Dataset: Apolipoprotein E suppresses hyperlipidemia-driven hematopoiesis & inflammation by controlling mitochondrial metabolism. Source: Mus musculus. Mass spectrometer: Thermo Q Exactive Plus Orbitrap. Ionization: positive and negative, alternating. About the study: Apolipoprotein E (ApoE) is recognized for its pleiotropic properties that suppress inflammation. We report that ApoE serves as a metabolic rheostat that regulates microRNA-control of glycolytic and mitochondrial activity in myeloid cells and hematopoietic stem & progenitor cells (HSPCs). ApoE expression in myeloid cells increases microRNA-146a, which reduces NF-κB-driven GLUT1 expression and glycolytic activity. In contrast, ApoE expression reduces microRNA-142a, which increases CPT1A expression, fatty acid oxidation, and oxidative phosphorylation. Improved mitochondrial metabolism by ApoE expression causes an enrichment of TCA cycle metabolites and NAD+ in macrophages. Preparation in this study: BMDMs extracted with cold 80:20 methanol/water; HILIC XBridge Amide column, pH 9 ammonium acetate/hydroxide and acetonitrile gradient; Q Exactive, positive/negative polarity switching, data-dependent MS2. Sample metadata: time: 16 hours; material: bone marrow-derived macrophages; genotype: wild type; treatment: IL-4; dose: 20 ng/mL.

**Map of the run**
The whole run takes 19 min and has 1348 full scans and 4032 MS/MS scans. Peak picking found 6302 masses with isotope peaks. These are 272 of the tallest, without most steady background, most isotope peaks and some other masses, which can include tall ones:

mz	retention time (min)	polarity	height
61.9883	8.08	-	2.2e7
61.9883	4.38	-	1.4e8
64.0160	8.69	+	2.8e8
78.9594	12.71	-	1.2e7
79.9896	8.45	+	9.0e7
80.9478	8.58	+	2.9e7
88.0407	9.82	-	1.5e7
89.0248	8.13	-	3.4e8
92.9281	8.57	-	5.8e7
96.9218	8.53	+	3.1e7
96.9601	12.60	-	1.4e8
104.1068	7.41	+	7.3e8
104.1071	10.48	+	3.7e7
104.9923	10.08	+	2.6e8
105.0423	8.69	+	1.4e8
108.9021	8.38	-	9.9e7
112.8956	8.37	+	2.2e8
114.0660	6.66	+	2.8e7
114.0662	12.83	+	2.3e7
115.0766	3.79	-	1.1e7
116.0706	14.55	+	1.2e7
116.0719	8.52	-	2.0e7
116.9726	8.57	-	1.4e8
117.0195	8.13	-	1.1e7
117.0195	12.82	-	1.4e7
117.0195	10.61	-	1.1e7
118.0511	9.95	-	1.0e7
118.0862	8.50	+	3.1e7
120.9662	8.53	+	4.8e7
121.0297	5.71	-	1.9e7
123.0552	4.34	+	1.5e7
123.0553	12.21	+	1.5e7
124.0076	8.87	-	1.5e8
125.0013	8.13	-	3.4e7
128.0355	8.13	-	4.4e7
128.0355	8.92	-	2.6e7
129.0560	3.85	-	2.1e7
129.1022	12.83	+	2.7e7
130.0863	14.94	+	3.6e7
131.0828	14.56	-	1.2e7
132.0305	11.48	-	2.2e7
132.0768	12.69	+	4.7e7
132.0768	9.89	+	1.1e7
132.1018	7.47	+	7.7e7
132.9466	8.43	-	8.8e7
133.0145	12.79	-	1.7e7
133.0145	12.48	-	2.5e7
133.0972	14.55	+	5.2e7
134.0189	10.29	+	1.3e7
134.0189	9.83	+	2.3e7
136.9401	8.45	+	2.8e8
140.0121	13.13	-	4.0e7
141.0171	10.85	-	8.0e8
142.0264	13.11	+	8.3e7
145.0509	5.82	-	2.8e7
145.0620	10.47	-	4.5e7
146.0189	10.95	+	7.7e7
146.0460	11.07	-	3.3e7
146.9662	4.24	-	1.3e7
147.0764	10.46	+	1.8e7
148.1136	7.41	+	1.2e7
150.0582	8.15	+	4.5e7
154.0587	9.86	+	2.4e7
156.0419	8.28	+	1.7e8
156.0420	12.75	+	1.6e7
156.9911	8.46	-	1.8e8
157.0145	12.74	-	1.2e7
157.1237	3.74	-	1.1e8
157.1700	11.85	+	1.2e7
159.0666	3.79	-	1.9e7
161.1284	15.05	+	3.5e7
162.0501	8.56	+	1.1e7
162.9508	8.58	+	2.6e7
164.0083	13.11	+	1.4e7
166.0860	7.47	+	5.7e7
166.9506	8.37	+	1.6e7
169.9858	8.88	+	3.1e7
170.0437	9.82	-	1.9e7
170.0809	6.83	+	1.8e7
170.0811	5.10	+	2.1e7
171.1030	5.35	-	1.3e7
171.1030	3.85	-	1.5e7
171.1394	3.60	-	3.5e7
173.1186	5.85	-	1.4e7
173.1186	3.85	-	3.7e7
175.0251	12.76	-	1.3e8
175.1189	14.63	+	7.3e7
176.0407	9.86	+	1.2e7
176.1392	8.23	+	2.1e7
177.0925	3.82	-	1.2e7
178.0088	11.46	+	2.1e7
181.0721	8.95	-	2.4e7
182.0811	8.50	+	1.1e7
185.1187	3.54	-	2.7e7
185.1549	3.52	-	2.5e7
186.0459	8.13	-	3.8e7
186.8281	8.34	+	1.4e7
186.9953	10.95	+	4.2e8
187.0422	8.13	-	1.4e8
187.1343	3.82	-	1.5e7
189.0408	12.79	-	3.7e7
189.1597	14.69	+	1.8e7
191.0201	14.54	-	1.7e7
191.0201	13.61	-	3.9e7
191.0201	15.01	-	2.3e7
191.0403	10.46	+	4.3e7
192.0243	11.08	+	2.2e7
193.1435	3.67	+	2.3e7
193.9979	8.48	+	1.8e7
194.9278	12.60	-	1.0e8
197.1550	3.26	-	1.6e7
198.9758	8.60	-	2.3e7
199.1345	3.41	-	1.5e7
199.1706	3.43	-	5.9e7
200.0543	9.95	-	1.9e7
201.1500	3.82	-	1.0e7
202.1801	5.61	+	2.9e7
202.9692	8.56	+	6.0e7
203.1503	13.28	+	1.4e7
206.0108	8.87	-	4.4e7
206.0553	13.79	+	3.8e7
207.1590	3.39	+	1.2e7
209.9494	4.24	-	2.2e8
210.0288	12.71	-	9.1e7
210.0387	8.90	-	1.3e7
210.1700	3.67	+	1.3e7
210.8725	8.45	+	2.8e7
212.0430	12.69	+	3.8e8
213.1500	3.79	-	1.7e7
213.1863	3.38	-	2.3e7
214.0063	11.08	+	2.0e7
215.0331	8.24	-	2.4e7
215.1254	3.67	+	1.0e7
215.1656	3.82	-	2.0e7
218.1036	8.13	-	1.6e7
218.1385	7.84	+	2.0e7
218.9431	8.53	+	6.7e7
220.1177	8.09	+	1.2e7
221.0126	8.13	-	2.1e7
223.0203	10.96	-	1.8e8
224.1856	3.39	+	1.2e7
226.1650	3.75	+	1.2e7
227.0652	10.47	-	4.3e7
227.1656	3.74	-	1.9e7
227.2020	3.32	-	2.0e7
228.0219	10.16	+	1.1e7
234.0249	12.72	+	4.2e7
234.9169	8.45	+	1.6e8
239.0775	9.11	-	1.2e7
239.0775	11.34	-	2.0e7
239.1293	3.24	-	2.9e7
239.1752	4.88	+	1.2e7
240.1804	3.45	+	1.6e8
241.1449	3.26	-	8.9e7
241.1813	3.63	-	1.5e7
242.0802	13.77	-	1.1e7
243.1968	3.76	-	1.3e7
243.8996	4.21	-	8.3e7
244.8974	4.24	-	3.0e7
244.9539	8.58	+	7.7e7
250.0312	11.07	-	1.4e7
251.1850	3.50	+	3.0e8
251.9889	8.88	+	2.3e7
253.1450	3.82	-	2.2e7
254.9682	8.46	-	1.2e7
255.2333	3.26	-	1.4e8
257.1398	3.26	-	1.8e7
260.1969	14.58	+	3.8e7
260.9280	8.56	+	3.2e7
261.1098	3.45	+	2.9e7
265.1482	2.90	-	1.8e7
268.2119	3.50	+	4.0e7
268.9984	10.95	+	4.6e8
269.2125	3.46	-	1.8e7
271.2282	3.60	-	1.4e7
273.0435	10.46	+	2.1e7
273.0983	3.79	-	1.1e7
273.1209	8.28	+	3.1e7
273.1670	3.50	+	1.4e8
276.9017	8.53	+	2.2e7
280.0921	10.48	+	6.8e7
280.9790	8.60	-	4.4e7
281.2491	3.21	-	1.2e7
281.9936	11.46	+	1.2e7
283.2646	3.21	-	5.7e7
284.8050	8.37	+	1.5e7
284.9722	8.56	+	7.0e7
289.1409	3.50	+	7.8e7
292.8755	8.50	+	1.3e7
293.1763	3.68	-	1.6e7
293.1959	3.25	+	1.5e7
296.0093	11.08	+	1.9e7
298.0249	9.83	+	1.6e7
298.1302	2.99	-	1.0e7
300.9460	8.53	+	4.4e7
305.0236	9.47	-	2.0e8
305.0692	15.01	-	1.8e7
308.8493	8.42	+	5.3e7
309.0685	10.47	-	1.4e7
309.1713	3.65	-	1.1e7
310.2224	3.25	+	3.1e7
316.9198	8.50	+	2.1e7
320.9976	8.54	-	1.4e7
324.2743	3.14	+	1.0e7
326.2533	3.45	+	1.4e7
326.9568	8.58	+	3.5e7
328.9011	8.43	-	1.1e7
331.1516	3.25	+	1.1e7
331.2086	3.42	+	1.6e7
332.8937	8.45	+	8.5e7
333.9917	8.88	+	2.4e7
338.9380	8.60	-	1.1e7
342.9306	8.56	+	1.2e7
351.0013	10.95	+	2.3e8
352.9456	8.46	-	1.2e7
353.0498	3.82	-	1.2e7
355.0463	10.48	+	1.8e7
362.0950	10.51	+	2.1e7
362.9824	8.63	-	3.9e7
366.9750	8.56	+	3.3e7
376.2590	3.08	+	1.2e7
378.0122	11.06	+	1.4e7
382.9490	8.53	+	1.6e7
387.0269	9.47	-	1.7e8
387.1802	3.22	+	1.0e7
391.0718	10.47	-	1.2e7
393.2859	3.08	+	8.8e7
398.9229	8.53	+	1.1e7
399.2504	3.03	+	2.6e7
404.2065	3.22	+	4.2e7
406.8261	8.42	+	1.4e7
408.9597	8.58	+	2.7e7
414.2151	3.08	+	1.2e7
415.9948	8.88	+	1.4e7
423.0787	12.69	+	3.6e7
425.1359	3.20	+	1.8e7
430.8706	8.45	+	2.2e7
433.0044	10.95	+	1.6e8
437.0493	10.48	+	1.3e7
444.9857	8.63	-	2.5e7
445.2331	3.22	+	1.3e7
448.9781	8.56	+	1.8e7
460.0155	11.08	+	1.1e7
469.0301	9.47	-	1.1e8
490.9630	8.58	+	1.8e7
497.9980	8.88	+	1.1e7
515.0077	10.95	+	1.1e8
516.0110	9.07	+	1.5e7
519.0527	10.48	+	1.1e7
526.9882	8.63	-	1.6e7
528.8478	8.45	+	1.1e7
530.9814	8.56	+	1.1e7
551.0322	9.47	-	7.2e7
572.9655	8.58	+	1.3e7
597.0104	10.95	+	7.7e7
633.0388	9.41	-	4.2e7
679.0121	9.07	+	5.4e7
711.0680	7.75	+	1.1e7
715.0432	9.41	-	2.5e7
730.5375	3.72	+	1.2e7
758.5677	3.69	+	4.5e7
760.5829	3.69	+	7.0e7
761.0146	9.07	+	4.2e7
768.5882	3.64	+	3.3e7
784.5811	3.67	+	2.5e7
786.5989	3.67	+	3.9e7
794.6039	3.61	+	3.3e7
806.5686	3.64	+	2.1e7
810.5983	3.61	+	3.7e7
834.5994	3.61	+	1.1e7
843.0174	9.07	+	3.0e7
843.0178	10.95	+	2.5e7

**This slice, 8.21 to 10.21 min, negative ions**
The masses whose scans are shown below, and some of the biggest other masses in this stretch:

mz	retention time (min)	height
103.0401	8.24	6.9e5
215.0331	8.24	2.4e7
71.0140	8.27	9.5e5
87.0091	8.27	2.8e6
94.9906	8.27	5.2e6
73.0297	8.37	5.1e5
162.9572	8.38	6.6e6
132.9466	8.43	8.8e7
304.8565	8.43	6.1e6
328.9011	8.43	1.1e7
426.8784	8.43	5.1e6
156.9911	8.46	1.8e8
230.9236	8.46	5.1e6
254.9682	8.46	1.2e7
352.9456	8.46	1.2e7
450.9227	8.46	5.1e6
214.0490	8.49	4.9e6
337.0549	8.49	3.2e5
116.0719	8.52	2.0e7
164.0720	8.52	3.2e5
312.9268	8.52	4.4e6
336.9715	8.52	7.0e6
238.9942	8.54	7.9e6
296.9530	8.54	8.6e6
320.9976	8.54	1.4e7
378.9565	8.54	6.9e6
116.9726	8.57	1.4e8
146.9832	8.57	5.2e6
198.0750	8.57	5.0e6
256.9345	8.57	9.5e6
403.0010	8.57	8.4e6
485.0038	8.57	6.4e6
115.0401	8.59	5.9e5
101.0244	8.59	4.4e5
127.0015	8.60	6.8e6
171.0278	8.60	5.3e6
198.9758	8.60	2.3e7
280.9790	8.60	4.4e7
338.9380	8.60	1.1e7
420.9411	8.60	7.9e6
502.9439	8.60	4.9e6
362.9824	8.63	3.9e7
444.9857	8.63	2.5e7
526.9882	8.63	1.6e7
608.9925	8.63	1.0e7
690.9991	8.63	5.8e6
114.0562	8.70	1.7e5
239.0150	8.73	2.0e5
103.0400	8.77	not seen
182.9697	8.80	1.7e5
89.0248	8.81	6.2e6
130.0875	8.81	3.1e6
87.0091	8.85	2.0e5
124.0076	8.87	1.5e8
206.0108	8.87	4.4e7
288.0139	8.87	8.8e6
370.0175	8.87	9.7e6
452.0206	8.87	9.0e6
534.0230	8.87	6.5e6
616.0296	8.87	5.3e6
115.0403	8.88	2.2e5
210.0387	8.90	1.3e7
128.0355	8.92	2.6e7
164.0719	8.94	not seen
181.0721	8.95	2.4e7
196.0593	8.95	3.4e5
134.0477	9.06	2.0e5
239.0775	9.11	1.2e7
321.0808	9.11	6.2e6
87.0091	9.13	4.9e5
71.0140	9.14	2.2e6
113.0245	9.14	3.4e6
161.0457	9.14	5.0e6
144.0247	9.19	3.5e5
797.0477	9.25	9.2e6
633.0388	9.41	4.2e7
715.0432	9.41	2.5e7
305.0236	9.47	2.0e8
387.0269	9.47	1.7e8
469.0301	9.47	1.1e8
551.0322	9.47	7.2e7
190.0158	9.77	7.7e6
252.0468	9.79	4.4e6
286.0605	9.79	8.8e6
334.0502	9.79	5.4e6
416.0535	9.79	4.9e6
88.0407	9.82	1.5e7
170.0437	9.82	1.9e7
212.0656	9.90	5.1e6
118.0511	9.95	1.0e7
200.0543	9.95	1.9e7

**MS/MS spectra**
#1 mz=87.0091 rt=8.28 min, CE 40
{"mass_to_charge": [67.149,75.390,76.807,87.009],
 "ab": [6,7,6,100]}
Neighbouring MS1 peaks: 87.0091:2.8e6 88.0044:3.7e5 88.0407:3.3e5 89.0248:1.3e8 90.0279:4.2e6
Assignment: Composition C3H3O3-; not identified further. This scan alone may not settle the call.

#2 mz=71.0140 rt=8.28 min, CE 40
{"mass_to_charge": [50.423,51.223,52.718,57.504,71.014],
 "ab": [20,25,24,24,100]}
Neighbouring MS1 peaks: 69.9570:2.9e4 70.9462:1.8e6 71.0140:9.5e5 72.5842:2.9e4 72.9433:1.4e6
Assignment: Composition C3H3O2-; not identified further. Another ion of the same compound would help confirm this. The spectrum may be mixed.

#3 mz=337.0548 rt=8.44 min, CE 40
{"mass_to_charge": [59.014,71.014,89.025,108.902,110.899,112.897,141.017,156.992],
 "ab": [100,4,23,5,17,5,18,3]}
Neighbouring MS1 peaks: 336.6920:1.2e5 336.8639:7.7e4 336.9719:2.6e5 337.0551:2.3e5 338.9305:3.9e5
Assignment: Low-mass fragments fit 89.025 C3H5O3-, 59.014 C2H3O2-. Often a marker: 89.025 (lactate); isomers are possible. Formula candidates: C9H14N4O8P- 0.09. The spectrum may be mixed.

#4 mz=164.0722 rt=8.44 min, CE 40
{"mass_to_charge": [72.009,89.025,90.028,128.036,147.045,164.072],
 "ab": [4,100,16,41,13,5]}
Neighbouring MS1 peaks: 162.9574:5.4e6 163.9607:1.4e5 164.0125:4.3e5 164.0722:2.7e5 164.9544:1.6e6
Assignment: Composition C9H10NO2-; not identified further. This scan alone may not settle the call. Some main peaks are unassigned, so the spectrum may be mixed. The spectrum may be mixed.

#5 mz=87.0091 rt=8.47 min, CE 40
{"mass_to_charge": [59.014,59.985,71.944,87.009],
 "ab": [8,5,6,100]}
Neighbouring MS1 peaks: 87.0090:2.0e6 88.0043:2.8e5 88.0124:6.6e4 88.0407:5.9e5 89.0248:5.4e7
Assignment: Mass differences fit CO to 59.014. Ion C3H3O3-, likely [M-H]- of C3H4O3; structure open. Estimated probability 0.84.
Chance of each structure for C3H4O3 [M-H]-: 0.41 Pyruvic acid, CC(=O)C(=O)O; 0.04 3-Oxopropanoic acid, O=CCC(=O)O; 0.04 4-methyldioxetan-3-one, CC1OOC1=O; 0.51 none of these

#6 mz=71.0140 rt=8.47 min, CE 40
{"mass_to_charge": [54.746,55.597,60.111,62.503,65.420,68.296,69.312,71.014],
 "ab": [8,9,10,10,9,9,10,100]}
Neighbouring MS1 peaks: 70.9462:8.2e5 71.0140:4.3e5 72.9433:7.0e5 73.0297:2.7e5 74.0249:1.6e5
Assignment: Composition C3H3O2-; not identified further. Another ion of the same compound would help confirm this. The spectrum may be mixed.

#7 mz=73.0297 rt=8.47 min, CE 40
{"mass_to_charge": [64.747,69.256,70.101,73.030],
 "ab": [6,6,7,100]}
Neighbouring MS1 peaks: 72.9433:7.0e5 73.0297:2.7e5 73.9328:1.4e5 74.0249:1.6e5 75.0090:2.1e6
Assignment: Best ion formula, uncertain: C3H5O2-. This scan alone may not settle the call. The spectrum may be mixed.

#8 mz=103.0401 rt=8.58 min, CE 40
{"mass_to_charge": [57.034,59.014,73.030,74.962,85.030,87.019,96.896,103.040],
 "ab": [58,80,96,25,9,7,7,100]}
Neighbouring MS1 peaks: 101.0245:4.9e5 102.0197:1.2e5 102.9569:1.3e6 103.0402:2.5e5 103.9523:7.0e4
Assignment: Fragments: 73.030 C3H5O2-, 59.014 C2H3O2-, 57.034 C3H5O-. Composition C4H7O3-; not identified further. Estimated probability 1.00. Class: Organooxygen compounds.

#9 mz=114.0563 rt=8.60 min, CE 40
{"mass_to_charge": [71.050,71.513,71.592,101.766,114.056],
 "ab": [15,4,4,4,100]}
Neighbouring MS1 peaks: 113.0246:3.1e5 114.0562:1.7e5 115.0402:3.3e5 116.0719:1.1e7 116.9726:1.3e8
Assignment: Mass differences fit HNCO to 71.050. Ion C5H8NO2-, likely [M-H]- of C5H9NO2; structure open. This scan alone may not settle the call. Estimated probability 0.75.
Chance of each structure for C5H9NO2 [M-H]-: 0.26 Allylglycine, C=CCC(N)C(=O)O; 0.74 none of these

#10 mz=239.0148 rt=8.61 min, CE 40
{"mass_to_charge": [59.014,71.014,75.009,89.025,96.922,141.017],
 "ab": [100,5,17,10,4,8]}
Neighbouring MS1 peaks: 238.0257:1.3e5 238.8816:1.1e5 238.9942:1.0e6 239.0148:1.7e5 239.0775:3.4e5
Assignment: Low-mass fragments fit 71.014 C3H3O2-, 59.014 C2H3O2-. Formula candidates: C7H12O5PS- 0.39. The spectrum may be mixed.

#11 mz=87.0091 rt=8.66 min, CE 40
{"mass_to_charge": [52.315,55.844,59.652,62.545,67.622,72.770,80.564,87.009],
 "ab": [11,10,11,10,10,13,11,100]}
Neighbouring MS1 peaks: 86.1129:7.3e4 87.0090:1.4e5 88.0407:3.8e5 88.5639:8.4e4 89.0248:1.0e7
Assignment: Best ion formula, uncertain: C3H3O3-. This scan alone may not settle the call.

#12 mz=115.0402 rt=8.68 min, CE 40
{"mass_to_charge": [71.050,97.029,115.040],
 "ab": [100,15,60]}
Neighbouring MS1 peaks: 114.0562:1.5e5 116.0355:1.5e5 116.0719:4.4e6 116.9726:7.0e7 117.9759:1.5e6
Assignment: Peaks explained: 97.029 C5H5O2-, 71.050 C4H7O-. Ion C5H7O3-, likely [M-H]- of C5H8O3; structure open. Estimated probability 0.99.
Chance of each structure for C5H8O3 [M-H]-: 0.26 Levulinic acid, CC(=O)CCC(=O)O; 0.08 5-oxopentanoate, O=CCCCC(=O)O; 0.66 none of these

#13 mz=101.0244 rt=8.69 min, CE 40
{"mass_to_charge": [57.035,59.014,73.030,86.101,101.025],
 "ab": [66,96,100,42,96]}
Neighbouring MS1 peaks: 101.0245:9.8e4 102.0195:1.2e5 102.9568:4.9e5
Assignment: Fragments: 73.030 C3H5O2-, 59.014 C2H3O2-. Composition C4H5O3-; not identified further. Estimated probability 1.00.

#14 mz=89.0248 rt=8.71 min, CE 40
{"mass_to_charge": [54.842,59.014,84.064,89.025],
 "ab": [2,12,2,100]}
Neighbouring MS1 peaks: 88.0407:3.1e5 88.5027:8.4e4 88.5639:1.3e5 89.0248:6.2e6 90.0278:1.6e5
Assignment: Mass differences fit CH2O to 59.014. Composition C3H5O3-; not identified further. This scan alone may not settle the call. Estimated probability 0.95.
Chance of each structure for C3H6O3 [M-H]-: 0.21 2-methyloxirane-2,3-diol, CC1(O)OC1O; 0.08 Dihydroxyacetone, O=C(CO)CO; 0.08 cyclopropane-1,1,2-triol, OC1CC1(O)O; 0.06 Methoxyacetic acid, COCC(=O)O; 0.57 none of these

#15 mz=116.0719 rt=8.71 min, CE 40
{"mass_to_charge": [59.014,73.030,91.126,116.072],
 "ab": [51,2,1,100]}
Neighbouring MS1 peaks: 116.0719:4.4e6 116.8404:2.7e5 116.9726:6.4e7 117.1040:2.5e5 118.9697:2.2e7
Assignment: Composition C5H10NO2-; not identified further. Estimated probability 0.99.

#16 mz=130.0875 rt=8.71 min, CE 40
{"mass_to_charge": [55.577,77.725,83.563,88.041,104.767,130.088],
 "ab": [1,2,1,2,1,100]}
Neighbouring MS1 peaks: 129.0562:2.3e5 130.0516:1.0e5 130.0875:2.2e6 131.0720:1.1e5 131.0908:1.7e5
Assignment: Mass differences fit C3H6 to 88.041. Composition C6H12NO2-; not identified further. This scan alone may not settle the call.

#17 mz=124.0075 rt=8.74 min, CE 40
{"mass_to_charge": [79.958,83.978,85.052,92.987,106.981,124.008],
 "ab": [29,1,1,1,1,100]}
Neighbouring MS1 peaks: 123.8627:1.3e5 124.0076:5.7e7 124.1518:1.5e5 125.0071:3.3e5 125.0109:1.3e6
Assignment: Taurine, NCCS(=O)(=O)O; C2H7NO3S, [M-H]-. No standard was run. Estimated probability 0.90. Class: Organic sulfonic acids and derivatives.
Chance of each structure for C2H7NO3S [M-H]-: 0.90 Taurine, NCCS(=O)(=O)O; 0.10 none of these

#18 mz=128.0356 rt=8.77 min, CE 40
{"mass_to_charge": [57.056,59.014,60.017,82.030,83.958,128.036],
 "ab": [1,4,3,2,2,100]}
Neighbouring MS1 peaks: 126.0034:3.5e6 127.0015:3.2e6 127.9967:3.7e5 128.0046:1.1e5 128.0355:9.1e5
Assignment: Composition C5H6NO3-; not identified further. Estimated probability 0.97.

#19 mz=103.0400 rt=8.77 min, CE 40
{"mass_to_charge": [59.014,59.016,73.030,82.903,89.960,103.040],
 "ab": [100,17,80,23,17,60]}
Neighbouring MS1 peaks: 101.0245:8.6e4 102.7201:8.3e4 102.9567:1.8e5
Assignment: Peaks explained: 73.030 C3H5O2-, 59.014 C2H3O2-. Composition C4H7O3-; not identified further. Estimated probability 0.99.

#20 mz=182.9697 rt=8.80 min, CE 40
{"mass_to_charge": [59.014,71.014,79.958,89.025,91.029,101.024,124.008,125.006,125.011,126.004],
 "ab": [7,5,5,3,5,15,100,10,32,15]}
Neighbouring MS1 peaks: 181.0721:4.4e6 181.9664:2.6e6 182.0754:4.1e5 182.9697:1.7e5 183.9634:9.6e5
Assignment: Low-mass fragments fit 59.014 C2H3O2-.

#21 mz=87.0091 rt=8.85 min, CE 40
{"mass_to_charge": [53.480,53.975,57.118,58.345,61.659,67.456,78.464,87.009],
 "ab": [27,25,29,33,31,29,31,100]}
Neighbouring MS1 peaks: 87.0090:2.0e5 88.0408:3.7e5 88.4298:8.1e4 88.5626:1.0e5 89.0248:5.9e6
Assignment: Best ion formula, uncertain: C3H3O3-. This scan alone may not settle the call. Some main peaks are unassigned, so the spectrum may be mixed.

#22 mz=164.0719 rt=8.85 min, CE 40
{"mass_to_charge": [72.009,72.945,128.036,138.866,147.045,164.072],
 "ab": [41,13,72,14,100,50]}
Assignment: Ion C9H10NO2-, likely [M-H]- of C9H11NO2; structure open. Estimated probability 0.98.
Chance of each structure for C9H11NO2 [M-H]-: 0.48 Phenylalanine, NC(Cc1ccccc1)C(=O)O; 0.52 none of these

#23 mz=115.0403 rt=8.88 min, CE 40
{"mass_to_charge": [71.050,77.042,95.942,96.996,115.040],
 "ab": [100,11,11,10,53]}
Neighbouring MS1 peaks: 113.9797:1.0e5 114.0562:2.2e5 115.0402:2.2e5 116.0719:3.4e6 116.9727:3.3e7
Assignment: Ion C5H7O3-, likely [M-H]- of C5H8O3; structure open. Estimated probability 0.98.

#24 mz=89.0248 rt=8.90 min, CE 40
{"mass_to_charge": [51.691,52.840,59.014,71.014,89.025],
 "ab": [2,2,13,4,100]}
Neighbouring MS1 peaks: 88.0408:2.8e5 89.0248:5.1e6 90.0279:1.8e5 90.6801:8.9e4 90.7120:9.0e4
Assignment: Mass differences fit H2O to 71.014, CH2O to 59.014. Composition C3H5O3-; not identified further. Estimated probability 1.00. Class: Organooxygen compounds. May be an in-source fragment.

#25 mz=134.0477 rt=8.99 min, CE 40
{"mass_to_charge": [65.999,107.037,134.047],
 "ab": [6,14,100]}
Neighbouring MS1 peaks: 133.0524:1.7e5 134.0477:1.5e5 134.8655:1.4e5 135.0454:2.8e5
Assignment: Composition C5H4N5-; not identified further. Estimated probability 0.99.

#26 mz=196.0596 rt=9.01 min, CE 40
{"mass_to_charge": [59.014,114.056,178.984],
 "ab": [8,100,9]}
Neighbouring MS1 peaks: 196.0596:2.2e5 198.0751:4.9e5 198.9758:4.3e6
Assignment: Low-mass fragments fit 114.056 C5H8NO2-, 59.014 C2H3O2-.

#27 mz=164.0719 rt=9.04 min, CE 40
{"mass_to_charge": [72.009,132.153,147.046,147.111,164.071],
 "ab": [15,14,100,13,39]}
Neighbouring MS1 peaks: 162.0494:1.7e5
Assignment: Ion C9H10NO2-, likely [M-H]- of C9H11NO2; structure open. Estimated probability 0.98.
Chance of each structure for C9H11NO2 [M-H]-: 0.34 Phenylalanine, NC(Cc1ccccc1)C(=O)O; 0.66 none of these

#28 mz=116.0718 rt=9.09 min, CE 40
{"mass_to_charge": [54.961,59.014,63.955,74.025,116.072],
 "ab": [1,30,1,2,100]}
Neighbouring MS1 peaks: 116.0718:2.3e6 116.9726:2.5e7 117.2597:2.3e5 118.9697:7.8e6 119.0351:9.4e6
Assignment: Composition C5H10NO2-; not identified further. Estimated probability 1.00.

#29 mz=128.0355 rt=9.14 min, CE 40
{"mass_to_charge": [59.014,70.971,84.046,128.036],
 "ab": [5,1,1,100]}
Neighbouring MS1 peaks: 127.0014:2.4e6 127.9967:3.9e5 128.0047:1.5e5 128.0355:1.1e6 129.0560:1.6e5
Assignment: Fragments: 84.046 C4H6NO-, 59.014 C2H3O2-. Composition C5H6NO3-; not identified further. Estimated probability 0.96.

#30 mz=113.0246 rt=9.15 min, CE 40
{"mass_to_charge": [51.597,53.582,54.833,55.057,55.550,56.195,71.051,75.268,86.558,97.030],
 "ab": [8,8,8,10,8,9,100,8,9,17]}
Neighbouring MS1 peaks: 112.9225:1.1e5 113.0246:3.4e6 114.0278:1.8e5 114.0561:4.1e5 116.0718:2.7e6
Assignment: Composition C5H5O3-; not identified further. Some main peaks are unassigned, so the spectrum may be mixed.

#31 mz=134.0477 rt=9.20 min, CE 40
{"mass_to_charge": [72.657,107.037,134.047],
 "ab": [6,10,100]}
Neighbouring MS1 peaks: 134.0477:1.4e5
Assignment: Mass differences fit HCN to 107.037. Best ion formula, uncertain: C5H4N5-. This scan alone may not settle the call. Estimated probability 0.90.

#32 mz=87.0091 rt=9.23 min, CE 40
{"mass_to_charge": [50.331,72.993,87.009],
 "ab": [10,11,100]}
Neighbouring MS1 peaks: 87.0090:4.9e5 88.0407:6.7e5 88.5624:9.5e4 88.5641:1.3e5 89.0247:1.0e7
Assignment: Best ion formula, uncertain: C3H3O3-. Another ion of the same compound would help confirm this. Estimated probability 0.90.

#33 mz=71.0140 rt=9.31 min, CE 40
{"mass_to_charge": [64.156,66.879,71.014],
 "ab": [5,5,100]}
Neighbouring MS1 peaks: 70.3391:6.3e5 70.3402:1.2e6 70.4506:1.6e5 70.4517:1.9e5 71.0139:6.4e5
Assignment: Best ion formula, uncertain: C3H3O2-. Another ion of the same compound would help confirm this.

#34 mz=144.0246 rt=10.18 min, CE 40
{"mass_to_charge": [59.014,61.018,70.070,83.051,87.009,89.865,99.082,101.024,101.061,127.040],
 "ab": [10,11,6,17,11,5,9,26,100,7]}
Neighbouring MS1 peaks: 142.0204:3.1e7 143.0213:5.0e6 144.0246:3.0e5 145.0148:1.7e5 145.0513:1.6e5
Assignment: Low-mass fragments fit 83.051 C5H7O-.

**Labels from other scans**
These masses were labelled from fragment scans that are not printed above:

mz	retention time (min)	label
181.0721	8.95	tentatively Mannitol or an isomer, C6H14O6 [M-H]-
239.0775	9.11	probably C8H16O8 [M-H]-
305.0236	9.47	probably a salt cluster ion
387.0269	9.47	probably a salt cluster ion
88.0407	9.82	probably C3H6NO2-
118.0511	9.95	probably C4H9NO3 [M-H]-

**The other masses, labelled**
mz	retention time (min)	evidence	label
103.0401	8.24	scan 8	C4H7O3-
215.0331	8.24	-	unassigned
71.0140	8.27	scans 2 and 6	probably C3H3O2- (the spectrum may be mixed)
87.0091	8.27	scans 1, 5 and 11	probably C3H4O3 [M-H]-
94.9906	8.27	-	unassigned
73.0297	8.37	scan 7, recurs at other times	tentatively C3H5O2- (the spectrum may be mixed) (perhaps background, or a peak's tail)
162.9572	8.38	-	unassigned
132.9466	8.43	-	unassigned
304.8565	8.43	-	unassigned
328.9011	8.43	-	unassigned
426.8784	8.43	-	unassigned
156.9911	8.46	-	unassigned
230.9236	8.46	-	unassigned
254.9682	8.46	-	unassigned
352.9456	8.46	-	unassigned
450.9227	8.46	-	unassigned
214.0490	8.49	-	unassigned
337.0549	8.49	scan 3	unassigned
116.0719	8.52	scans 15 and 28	C5H10NO2-
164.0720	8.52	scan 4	probably C9H10NO2- (the spectrum may be mixed)
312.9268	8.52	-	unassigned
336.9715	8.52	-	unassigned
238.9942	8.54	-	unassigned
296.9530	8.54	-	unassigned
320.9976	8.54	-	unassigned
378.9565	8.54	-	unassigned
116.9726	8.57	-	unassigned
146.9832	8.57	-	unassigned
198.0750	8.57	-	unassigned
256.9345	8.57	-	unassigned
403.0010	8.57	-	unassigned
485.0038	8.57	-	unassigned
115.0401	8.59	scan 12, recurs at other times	probably C5H8O3 [M-H]- (perhaps background, or a peak's tail)
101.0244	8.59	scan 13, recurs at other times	C4H5O3- (perhaps background, or a peak's tail)
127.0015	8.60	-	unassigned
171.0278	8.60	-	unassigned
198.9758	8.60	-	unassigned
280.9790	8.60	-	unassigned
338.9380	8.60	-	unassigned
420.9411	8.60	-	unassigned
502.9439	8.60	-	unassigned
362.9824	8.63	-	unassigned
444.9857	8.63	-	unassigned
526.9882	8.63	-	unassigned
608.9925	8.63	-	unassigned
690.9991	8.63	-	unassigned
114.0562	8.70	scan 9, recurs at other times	probably C5H9NO2 [M-H]- (perhaps background, or a peak's tail)
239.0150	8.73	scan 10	unassigned
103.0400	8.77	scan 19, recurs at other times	C4H7O3- (not in the survey scan, so doubtful) (perhaps background, or a peak's tail)
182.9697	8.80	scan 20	unassigned
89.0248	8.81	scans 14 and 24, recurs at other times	probably C3H5O3- (perhaps background, or a peak's tail)
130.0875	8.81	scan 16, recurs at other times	probably C6H12NO2- (perhaps background, or a peak's tail)
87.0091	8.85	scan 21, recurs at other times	tentatively C3H3O3- (the spectrum may be mixed) (perhaps background, or a peak's tail)
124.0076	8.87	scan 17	Taurine, C2H7NO3S [M-H]-
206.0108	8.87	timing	probably [M-H+CH3COONa]- of the molecule that gives 124.0076 (Taurine)
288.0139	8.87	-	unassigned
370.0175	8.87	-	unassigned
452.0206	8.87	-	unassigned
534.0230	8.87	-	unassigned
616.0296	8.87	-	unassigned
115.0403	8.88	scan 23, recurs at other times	probably C5H8O3 [M-H]- (perhaps background, or a peak's tail)
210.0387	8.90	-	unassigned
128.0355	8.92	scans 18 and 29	C5H6NO3-
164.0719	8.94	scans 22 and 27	probably C9H11NO2 [M-H]- (not in the survey scan, so doubtful)
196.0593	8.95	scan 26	unassigned
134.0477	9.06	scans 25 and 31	C5H4N5-
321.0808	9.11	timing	probably [M-H+CH3COONa]- of the molecule that gives 239.0775 (C8H16O8)
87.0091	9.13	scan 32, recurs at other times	tentatively C3H3O3- (perhaps background, or a peak's tail)
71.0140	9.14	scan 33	tentatively C3H3O2-
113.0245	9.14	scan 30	probably C5H5O3- (the spectrum may be mixed)
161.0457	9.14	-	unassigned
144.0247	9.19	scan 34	unassigned
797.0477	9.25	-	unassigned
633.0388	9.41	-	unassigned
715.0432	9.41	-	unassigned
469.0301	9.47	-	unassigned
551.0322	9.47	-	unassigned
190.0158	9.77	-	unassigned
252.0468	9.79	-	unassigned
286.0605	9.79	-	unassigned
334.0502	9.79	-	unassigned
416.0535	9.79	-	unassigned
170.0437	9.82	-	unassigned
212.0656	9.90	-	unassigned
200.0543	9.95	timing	probably [M-H+CH3COONa]- of the molecule that gives 118.0511 (C4H9NO3)

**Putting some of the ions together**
- At 8.87 min, 2 masses probably come from one molecule, Taurine (C2H7NO3S): 124.0076 [M-H]- and 206.0108 [M-H+CH3COONa]-.
- At 9.11 min, 2 masses probably come from one molecule, C8H16O8: 239.0775 [M-H]- and 321.0808 [M-H+CH3COONa]-.
- At 9.95 min, 2 masses probably come from one molecule, C4H9NO3: 118.0511 [M-H]- and 200.0543 [M-H+CH3COONa]-.